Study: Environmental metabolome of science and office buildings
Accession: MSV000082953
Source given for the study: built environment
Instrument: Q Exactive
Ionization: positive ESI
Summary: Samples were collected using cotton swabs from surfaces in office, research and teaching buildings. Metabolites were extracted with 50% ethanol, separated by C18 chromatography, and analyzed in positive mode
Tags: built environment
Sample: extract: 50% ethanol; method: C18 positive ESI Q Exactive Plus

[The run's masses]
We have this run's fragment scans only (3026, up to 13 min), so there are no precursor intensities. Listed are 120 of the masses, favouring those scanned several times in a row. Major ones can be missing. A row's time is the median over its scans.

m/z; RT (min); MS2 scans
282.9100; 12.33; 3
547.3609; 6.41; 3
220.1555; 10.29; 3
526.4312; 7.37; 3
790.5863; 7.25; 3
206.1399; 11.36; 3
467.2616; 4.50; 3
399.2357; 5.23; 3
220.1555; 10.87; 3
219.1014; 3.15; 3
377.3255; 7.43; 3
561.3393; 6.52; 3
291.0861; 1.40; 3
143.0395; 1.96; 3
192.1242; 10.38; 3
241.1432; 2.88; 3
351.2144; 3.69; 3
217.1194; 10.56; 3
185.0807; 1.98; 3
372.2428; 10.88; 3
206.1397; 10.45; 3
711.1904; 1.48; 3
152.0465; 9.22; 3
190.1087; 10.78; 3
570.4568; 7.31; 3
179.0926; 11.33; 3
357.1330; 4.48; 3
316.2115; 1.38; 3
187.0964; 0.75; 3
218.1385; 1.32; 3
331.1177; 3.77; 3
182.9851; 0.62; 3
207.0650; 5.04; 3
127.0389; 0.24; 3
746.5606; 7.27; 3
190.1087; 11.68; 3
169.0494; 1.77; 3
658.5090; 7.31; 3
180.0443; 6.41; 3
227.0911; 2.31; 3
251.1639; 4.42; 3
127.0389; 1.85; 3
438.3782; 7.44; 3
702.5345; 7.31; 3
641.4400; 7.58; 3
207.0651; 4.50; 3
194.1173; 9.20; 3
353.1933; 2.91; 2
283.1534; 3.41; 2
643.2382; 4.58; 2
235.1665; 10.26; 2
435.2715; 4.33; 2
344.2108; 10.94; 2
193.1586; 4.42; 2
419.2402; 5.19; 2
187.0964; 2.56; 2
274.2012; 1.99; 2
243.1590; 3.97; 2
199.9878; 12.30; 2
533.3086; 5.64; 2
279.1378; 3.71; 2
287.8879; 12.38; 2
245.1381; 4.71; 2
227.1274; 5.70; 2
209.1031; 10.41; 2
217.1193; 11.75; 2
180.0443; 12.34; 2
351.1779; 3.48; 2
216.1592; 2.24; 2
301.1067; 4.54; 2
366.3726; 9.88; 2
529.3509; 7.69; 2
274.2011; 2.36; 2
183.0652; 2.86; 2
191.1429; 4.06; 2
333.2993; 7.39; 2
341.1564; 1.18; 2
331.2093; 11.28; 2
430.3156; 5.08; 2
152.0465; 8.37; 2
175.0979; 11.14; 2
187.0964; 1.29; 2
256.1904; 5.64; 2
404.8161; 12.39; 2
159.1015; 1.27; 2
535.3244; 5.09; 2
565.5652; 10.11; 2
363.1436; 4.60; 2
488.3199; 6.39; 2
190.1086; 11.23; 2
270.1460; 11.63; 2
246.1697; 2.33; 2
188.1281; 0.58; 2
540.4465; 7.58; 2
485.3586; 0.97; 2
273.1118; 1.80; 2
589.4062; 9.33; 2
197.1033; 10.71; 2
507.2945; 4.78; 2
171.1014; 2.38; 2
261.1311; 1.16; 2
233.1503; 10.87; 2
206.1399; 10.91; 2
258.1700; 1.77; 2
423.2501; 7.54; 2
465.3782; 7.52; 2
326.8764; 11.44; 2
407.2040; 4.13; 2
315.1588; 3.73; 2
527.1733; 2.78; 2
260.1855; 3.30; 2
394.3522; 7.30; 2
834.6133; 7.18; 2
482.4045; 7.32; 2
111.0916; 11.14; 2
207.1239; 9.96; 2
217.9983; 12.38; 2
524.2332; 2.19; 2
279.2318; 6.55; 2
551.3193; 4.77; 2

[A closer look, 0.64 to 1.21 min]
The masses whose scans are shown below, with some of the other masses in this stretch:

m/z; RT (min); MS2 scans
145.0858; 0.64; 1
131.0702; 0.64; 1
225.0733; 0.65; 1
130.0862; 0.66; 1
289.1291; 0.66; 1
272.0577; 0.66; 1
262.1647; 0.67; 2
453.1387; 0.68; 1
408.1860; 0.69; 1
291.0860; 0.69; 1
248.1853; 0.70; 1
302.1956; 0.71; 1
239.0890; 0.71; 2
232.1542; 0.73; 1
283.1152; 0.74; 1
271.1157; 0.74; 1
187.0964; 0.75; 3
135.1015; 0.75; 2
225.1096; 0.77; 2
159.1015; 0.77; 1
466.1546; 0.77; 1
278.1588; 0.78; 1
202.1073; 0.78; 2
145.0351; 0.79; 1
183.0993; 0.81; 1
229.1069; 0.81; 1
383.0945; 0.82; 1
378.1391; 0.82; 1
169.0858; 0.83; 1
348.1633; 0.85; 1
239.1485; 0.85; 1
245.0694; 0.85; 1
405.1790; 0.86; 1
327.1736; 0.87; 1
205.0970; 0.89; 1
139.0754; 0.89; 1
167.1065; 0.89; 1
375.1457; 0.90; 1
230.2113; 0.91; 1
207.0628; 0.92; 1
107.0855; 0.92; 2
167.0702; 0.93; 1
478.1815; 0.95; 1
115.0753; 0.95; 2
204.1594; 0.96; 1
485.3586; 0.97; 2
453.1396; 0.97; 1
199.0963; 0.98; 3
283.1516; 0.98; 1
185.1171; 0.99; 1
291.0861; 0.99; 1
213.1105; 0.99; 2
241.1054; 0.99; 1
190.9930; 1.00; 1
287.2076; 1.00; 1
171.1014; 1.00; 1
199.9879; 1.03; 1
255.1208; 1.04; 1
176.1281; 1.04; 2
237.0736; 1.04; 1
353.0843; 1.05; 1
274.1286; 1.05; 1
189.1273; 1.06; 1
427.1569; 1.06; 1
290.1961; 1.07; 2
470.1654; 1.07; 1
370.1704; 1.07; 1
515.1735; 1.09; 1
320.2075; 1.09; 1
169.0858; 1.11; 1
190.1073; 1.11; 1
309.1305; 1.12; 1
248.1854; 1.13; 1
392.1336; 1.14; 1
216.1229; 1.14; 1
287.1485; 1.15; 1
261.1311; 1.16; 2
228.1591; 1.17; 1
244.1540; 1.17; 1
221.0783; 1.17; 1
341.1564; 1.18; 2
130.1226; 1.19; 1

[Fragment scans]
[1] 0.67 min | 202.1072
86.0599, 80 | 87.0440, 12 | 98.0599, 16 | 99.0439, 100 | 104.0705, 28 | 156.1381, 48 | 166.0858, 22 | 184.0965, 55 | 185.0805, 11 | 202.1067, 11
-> Ion formula C9H16NO4+; adduct and structure open. May be an in-source fragment. (p = 0.99).
Fragment ions: 202.1067 C9H16NO4+ (precursor); 185.0805 C9H13O4+; 184.0965 C9H14NO3+; 166.0858 C9H12NO2+; 104.0705 C4H10NO2+; 99.0439 C5H7O2+; 98.0599 C5H8NO+; 87.0440 C4H7O2+; 86.0599 C4H8NO+

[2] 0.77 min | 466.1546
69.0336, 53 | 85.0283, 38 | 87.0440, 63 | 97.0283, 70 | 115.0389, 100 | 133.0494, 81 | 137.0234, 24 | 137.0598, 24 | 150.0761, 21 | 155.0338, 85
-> Ion formula C18H28NO13+; adduct and structure open. (p = 1.00).
Fragment ions: 155.0338 C7H7O4+; 150.0761 C5H12NO4+; 137.0598 C8H9O2+; 137.0234 C7H5O3+; 133.0494 C5H9O4+; 115.0389 C5H7O3+; 97.0283 C5H5O2+; 87.0440 C4H7O2+; 85.0283 C4H5O2+; 69.0336 C4H5O+

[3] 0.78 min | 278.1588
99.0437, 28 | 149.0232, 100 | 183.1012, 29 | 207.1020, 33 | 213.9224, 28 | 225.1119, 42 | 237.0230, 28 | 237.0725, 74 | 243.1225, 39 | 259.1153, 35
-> Likely formula C12H20O6 ([M+NH4]+, ion C12H24NO6+). (p = 0.93).
Fragment ions: 243.1225 C12H19O5+; 225.1119 C12H17O4+; 207.1020 C12H15O3+; 183.1012 C10H15O3+; 149.0232 C8H5O3+; 99.0437 C5H7O2+

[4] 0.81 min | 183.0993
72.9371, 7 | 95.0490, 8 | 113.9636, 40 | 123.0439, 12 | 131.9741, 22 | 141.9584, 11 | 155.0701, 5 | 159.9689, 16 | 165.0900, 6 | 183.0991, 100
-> Best ion formula, uncertain: C6H11N6O+. A better scan would help confirm this.

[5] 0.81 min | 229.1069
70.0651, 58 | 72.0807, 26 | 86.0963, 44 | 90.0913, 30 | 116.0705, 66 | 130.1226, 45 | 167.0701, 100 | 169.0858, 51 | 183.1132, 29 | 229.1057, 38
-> Precursor loses C2H4O2 to 169.0858. Fragments with one fitting formula: 169.0858 C9H13O3+, 90.0913 C4H12NO+, 86.0963 C5H12N+, 72.0807 C4H10N+, 70.0651 C4H8N+. Possible markers: 86.0963 (leucine or isoleucine immonium), 70.0651 (proline immonium).

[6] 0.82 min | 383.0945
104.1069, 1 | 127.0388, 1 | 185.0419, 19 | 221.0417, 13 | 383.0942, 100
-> Likely Benzoic acid + 1O, 2MeO, O-Hex, COc1cc(C(=O)OC2OC(CO)C(O)C(O)C2O)cc(OC)c1O or a close isomer (C15H20O10, [M+Na]+). (p = 0.82).
Fragment ions: 383.0942 C15H20NaO10+ (precursor); 221.0417 C9H10NaO5+; 185.0419 C6H10NaO5+; 127.0388 C6H7O3+
Possible structures for C15H20O10 [M+Na]+ (probability): Benzoic acid + 1O, 2MeO, O-Hex, COc1cc(C(=O)OC2OC(CO)C(O)C(O)C2O)cc(OC)c1O, p=13%; Glucosyringic acid, COc1cc(C(=O)O)cc(OC)c1OC1OC(CO)C(O)C(O)C1O, p=4%; not listed, p=83%

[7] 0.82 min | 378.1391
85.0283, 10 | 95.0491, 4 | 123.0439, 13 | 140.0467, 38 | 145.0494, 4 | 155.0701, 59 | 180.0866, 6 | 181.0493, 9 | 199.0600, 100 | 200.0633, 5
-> Appears at about the same time as scan 6, and together they fit one molecule, C15H20O10, as [M+Na]+ there and [M+NH4]+ here. From this scan alone: [M+NH4]+ of C15H20O10: Glucosyringic acid, COc1cc(C(=O)O)cc(OC)c1OC1OC(CO)C(O)C(O)C1O, or an isomer much like it. (p = 0.94).
Fragment ions: 199.0600 C9H11O5+; 181.0493 C9H9O4+; 180.0866 C6H14NO5+; 155.0701 C8H11O3+; 145.0494 C6H9O4+; 140.0467 C7H8O3+•; 123.0439 C7H7O2+; 95.0491 C6H7O+; 85.0283 C4H5O2+
Possible structures for C15H20O10 [M+NH4]+ (probability): Glucosyringic acid, COc1cc(C(=O)O)cc(OC)c1OC1OC(CO)C(O)C(O)C1O, p=40%; Benzoic acid + 1O, 2MeO, O-Hex, COc1cc(C(=O)OC2OC(CO)C(O)C(O)C2O)cc(OC)c1O, p=12%; not listed, p=48%

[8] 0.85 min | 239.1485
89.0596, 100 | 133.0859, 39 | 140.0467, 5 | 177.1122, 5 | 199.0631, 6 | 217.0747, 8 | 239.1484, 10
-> [M+H]+ of C10H22O6, probably pentaethylene glycol, OCCOCCOCCOCCOCCO. (p = 0.87). Class: Organooxygen compounds.
Fragment ions: 239.1484 C10H23O6+ (precursor); 177.1122 C8H17O4+ (*CCOCCOCCOCCO); 133.0859 C6H13O3+ (*CCOCCOCCO); 89.0596 C4H9O2+ (*CCOCCO)
Possible structures for C10H22O6 [M+H]+ (probability): pentaethylene glycol, OCCOCCOCCOCCOCCO, p=87%; not listed, p=13%

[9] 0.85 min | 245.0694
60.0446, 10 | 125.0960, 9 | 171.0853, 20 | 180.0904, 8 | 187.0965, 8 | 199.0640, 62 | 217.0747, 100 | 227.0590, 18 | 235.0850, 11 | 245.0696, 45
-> Likely metal adduct ion. (p = 0.85)

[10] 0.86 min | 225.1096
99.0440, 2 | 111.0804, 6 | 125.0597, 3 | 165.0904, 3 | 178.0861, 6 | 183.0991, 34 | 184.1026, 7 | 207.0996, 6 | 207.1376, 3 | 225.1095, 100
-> Best ion formula, uncertain: C10H18NaO4+. (p = 0.87).
Fragment ions: 225.1095 C10H18NaO4+ (precursor); 207.0996 C10H16NaO3+; 183.0991 C8H16NaO3+; 165.0904 C10H13O2+; 125.0597 C7H9O2+; 111.0804 C7H11O+; 99.0440 C5H7O2+

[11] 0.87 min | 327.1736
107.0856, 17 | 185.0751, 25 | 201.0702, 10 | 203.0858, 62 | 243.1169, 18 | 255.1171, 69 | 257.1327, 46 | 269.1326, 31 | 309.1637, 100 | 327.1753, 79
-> Level 4: C24H23O+.
Fragment ions: 327.1753 C24H23O+ (precursor); 309.1637 C24H21+; 269.1326 C21H17+; 257.1327 C20H17+; 255.1171 C20H15+; 243.1169 C19H15+; 203.0858 C16H11+; 201.0702 C16H9+; 107.0856 C8H11+

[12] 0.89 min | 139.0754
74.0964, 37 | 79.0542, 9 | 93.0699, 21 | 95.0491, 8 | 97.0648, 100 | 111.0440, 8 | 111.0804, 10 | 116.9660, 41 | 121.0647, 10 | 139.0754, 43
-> Likely formula C8H10O2 ([M+H]+, ion C8H11O2+). (p = 0.75).
Fragment ions: 139.0754 C8H11O2+ (precursor); 121.0647 C8H9O+; 111.0804 C7H11O+; 111.0440 C6H7O2+; 97.0648 C6H9O+; 95.0491 C6H7O+; 93.0699 C7H9+; 79.0542 C6H7+

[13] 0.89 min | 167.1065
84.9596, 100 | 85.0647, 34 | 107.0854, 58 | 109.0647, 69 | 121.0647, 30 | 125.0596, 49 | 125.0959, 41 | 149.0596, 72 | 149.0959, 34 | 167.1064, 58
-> Likely formula C10H14O2 ([M+H]+, ion C10H15O2+). (p = 0.81).
Fragment ions: 167.1064 C10H15O2+ (precursor); 149.0959 C10H13O+; 125.0959 C8H13O+; 125.0596 C7H9O2+; 121.0647 C8H9O+; 109.0647 C7H9O+; 107.0854 C8H11+; 85.0647 C5H9O+

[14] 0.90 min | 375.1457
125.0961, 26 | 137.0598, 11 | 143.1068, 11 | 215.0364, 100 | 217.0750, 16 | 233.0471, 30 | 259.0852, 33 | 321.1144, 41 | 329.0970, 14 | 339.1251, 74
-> Precursor loses 2 H2O to 339.1251, 3 H2O to 321.1144. Fragments with one fitting formula: 143.1068 C8H15O2+, 137.0598 C8H9O2+, 125.0961 C8H13O+.

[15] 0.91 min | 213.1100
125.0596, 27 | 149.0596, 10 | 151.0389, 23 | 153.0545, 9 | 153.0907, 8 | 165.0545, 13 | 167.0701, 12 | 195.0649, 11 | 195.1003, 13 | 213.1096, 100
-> Best ion formula, uncertain: C9H18NaO4+. The call may need more than this one scan.

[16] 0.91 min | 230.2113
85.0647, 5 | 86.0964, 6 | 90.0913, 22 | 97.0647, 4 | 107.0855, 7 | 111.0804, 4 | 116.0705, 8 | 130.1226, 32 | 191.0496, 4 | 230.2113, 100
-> Likely formula C13H27NO2 ([M+H]+, ion C13H28NO2+). (p = 0.84).
Fragment ions: 230.2113 C13H28NO2+ (precursor); 130.1226 C7H16NO+; 116.0705 C5H10NO2+; 111.0804 C7H11O+; 107.0855 C8H11+; 97.0647 C6H9O+; 90.0913 C4H12NO+; 86.0964 C5H12N+; 85.0647 C5H9O+

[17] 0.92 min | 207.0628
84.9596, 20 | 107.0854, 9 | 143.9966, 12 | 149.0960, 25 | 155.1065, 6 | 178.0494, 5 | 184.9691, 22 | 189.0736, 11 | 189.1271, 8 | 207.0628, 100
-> Ion formula C9H12NaO4+; adduct and structure open. Another ion of the same compound would help confirm this.

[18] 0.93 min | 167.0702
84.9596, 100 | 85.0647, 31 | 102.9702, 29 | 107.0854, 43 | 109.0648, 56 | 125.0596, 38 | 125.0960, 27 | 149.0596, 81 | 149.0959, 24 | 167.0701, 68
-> Likely formula C9H10O3 ([M+H]+, ion C9H11O3+). (p = 0.84).
Fragment ions: 167.0701 C9H11O3+ (precursor); 149.0596 C9H9O2+; 125.0596 C7H9O2+; 109.0648 C7H9O+; 85.0647 C5H9O+
Possible structures for C9H10O3 [M+H]+ (probability): 3-phenyllactic acid, O=C(O)C(O)Cc1ccccc1, p=6%; 3-[5-(hydroxymethyl)furan-2-yl]-2-methylprop-2-enal, CC(C=O)=Cc1ccc(CO)o1, p=4%; not listed, p=90%

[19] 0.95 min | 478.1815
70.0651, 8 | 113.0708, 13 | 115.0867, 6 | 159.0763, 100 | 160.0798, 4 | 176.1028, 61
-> Tentative formulas, best first: C22H28N3O9+ 0.64. The first would be C22H27N3O9 as [M+H]+. Under C22H28N3O9+: fragments: 176.1028 C6H14N3O3+, 159.0763 C6H11N2O3+, 115.0867 C5H11N2O+, 113.0708 C5H9N2O+, 70.0651 C4H8N+.

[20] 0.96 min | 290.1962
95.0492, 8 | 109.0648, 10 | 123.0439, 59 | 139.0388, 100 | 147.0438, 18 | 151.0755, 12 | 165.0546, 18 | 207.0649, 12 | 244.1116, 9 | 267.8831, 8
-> Not annotated.

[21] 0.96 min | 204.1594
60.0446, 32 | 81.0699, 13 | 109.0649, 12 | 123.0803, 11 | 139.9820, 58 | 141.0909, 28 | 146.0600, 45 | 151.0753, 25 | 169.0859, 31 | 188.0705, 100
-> Best ion formula, uncertain: C10H22NO3+. A better scan would help confirm this. Some main peaks are unassigned, so the spectrum may be mixed.

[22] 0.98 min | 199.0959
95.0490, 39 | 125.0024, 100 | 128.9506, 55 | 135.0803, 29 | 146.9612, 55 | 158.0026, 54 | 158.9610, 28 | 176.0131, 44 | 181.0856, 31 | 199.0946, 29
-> Likely formula C10H14O4 ([M+H]+, ion C10H15O4+). Some main peaks are unassigned, so the spectrum may be mixed.

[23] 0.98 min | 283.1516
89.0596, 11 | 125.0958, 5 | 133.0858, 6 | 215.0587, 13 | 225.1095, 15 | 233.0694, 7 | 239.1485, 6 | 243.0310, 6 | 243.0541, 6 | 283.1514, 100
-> Best ion formula, uncertain: C13H24NaO5+.

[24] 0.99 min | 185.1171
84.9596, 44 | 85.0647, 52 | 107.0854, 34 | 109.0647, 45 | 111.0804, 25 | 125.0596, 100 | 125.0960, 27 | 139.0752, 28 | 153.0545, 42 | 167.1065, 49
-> Likely formula C10H16O3 ([M+H]+, ion C10H17O3+). (p = 0.83).
Fragment ions: 167.1065 C10H15O2+; 139.0752 C8H11O2+; 125.0960 C8H13O+; 125.0596 C7H9O2+; 111.0804 C7H11O+; 109.0647 C7H9O+; 107.0854 C8H11+; 85.0647 C5H9O+

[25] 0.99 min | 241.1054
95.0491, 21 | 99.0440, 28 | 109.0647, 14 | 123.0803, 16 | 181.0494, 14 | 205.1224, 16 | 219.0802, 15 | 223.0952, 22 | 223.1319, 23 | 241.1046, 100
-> Precursor loses H2O to 223.0952. Fragments with one fitting formula: 109.0647 C7H9O+, 99.0440 C5H7O2+, 95.0491 C6H7O+.

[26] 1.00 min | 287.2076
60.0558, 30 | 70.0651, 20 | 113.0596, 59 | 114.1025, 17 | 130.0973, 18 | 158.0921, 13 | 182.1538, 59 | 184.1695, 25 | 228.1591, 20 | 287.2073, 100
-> Likely formula C13H26N4O3 ([M+H]+, ion C13H27N4O3+). (p = 0.96). Class: Carboxylic acids and derivatives.
Fragment ions: 287.2073 C13H27N4O3+ (precursor); 228.1591 C12H22NO3+; 184.1695 C11H22NO+; 182.1538 C11H20NO+; 158.0921 C6H12N3O2+; 130.0973 C5H12N3O+; 114.1025 C5H12N3+; 113.0596 C6H9O2+; 70.0651 C4H8N+

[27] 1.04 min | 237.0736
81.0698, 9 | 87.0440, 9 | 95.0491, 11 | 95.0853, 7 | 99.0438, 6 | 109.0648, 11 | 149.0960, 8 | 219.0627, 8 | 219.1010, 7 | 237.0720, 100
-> Best ion formula, uncertain: C10H14NaO5+. Another ion of the same compound would help confirm this. (p = 0.66).
Fragment ions: 237.0720 C10H14NaO5+ (precursor); 219.0627 C10H12NaO4+; 109.0648 C7H9O+; 99.0438 C5H7O2+; 95.0853 C7H11+; 95.0491 C6H7O+; 87.0440 C4H7O2+; 81.0698 C6H9+

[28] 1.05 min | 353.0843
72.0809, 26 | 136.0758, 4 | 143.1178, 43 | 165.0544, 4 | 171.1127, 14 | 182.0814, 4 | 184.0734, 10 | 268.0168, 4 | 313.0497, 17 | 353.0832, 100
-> Fragments with one fitting formula: 171.1127 C8H15N2O2+, 143.1178 C7H15N2O+, 136.0758 C8H10NO+, 72.0809 C4H10N+.

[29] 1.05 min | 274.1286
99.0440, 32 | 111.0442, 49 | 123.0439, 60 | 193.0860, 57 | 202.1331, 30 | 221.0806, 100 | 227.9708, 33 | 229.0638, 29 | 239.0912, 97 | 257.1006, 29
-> Likely formula C12H16O6 ([M+NH4]+, ion C12H20NO6+). (p = 0.94).
Fragment ions: 239.0912 C12H15O5+; 221.0806 C12H13O4+; 193.0860 C11H13O3+; 123.0439 C7H7O2+; 111.0442 C6H7O2+; 99.0440 C5H7O2+

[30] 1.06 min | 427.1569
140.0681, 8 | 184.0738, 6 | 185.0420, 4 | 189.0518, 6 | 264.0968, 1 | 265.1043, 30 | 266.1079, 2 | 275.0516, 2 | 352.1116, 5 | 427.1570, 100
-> Likely formula C18H28O10 ([M+Na]+, ion C18H28NaO10+). (p = 0.97). Class: Organooxygen compounds.
Fragment ions: 427.1570 C18H28NaO10+ (precursor); 352.1116 C15H21NaO8+•; 265.1043 C12H18NaO5+; 189.0518 C9H10NaO3+; 185.0420 C6H10NaO5+

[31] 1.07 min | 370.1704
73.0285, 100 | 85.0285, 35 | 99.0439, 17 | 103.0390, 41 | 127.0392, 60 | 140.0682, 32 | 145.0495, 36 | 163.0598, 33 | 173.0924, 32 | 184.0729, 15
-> Best ion formula, uncertain: C14H28NO10+. (p = 0.82).
Fragment ions: 163.0598 C6H11O5+; 145.0495 C6H9O4+; 127.0392 C6H7O3+; 103.0390 C4H7O3+; 99.0439 C5H7O2+; 85.0285 C4H5O2+; 73.0285 C3H5O2+

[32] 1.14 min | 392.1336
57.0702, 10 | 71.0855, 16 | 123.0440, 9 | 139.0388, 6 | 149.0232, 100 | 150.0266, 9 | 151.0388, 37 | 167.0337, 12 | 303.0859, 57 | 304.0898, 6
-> Ion formula C19H22NO8+; adduct and structure open. (p = 0.96).
Fragment ions: 303.0859 C16H15O6+; 167.0337 C8H7O4+; 151.0388 C8H7O3+; 149.0232 C8H5O3+; 139.0388 C7H7O3+; 123.0440 C7H7O2+; 71.0855 C5H11+; 57.0702 C4H9+

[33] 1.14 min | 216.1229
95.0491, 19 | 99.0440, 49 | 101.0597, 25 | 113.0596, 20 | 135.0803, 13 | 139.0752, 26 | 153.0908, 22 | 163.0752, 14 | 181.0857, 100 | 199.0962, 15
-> Ion formula C10H18NO4+; adduct and structure open. (p = 1.00).
Fragment ions: 199.0962 C10H15O4+; 181.0857 C10H13O3+; 163.0752 C10H11O2+; 153.0908 C9H13O2+; 139.0752 C8H11O2+; 135.0803 C9H11O+; 113.0596 C6H9O2+; 101.0597 C5H9O2+; 99.0440 C5H7O2+; 95.0491 C6H7O+

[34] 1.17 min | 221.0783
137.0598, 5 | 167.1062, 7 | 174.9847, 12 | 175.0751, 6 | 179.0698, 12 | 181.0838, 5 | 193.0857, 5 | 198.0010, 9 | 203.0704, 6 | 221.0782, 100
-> Likely formula C10H14O4 ([M+Na]+, ion C10H14NaO4+). A better scan would help confirm this. (p = 0.70).
Fragment ions: 221.0782 C10H14NaO4+ (precursor); 179.0698 C10H11O3+; 137.0598 C8H9O2+
Possible structures for C10H14O4 [M+Na]+ (probability): Guaifenesin, COc1ccccc1OCC(O)CO, p=22%; not listed, p=78%

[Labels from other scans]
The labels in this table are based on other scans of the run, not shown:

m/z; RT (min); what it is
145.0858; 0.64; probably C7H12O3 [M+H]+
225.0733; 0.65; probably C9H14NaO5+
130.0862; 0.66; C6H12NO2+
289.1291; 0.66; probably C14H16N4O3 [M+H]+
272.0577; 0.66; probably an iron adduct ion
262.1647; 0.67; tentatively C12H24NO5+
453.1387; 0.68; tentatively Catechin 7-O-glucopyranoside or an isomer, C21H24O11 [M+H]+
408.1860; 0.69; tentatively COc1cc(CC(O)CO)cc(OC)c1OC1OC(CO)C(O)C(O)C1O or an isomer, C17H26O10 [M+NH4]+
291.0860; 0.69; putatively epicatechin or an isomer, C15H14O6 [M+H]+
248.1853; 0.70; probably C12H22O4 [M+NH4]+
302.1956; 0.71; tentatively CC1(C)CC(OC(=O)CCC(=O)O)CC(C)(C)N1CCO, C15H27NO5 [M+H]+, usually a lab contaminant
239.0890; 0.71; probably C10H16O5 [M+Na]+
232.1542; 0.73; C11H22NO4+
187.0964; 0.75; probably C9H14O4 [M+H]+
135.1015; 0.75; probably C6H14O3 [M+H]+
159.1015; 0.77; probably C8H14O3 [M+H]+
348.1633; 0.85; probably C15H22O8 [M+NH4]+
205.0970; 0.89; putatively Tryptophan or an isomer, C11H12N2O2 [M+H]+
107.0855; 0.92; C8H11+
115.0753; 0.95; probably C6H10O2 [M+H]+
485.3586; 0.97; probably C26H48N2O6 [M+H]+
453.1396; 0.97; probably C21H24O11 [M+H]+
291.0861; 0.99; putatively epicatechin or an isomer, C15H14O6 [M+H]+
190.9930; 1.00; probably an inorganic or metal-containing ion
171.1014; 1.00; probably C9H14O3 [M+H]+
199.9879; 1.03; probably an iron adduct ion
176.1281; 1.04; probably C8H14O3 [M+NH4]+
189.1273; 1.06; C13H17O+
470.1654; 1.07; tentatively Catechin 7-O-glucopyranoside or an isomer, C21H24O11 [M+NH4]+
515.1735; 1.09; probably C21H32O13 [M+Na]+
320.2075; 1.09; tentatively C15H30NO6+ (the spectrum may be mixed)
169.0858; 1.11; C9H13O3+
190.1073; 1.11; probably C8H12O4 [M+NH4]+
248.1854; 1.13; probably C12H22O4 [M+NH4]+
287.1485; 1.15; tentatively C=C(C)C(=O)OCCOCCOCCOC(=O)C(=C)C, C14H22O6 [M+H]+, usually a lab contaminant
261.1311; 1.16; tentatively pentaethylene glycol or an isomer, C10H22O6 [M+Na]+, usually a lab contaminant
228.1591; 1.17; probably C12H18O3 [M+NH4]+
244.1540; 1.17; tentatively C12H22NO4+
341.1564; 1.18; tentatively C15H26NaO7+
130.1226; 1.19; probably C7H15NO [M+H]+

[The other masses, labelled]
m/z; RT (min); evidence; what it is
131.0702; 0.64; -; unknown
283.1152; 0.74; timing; probably [M+Na]+ of the molecule that gives 278.1588 (C12H20O6)
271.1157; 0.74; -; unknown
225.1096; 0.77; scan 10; tentatively C10H18NaO4+
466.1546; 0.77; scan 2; C18H28NO13+
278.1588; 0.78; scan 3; probably C12H20O6 [M+NH4]+
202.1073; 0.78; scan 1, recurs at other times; C9H16NO4+ (perhaps background, or a peak's tail)
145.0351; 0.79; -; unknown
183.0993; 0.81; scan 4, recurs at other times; tentatively C6H11N6O+ (perhaps background, or a peak's tail)
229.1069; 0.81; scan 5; unknown
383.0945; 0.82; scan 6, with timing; likely Benzoic acid + 1O, 2MeO, O-Hex or an isomer, C15H20O10 [M+Na]+, though it may just be [M+Na]+ of the molecule that gives 378.1391 (Glucosyringic acid or an isomer)
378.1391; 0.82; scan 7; Glucosyringic acid or an isomer, C15H20O10 [M+NH4]+
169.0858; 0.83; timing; probably [M+H-H2O]+ of the molecule that gives 187.0964 (C9H14O4)
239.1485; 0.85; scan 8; likely pentaethylene glycol, C10H22O6 [M+H]+, usually a lab contaminant
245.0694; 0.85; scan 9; probably a metal adduct ion
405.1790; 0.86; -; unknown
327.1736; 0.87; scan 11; C24H23O+
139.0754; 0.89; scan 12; probably C8H10O2 [M+H]+
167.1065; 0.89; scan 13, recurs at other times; probably C10H14O2 [M+H]+ (perhaps background, or a peak's tail)
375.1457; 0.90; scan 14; unknown
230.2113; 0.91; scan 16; probably C13H27NO2 [M+H]+
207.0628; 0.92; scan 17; probably C9H12NaO4+
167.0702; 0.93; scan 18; probably C9H10O3 [M+H]+
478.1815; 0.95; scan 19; unknown
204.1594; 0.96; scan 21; tentatively C10H22NO3+ (the spectrum may be mixed)
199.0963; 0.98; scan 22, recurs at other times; probably C10H14O4 [M+H]+ (the spectrum may be mixed) (perhaps background, or a peak's tail)
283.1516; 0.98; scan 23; tentatively C13H24NaO5+
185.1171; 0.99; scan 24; probably C10H16O3 [M+H]+
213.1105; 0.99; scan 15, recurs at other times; tentatively C9H18NaO4+ (perhaps background, or a peak's tail)
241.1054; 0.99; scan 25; unknown
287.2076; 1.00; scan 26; probably C13H26N4O3 [M+H]+
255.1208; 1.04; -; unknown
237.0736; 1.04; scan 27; tentatively C10H14NaO5+
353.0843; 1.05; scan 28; unknown
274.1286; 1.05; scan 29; probably C12H16O6 [M+NH4]+
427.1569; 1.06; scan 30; probably C18H28O10 [M+Na]+
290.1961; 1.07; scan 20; unknown
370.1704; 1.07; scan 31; tentatively C14H28NO10+
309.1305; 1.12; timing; probably [M+Na]+ of the molecule that gives 287.1485 (tentatively C=C(C)C(=O)OCCOCCOCCOC(=O)C(=C)C), usually a lab contaminant
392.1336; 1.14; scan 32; C19H22NO8+
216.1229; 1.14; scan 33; C10H18NO4+
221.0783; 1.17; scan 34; probably C10H14O4 [M+Na]+

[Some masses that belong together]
- At 0.75 min, 2 masses probably come from one molecule, C9H14O4: 187.0964 [M+H]+ and 169.0858 [M+H-H2O]+.
- At 0.78 min, 2 masses probably come from one molecule, C12H20O6: 278.1588 [M+NH4]+ and 283.1152 [M+Na]+.
- At 1.15 min, 2 masses probably come from one molecule, tentatively C=C(C)C(=O)OCCOCCOCCOC(=O)C(=C)C (C14H22O6), usually a lab contaminant: 287.1485 [M+H]+ and 309.1305 [M+Na]+.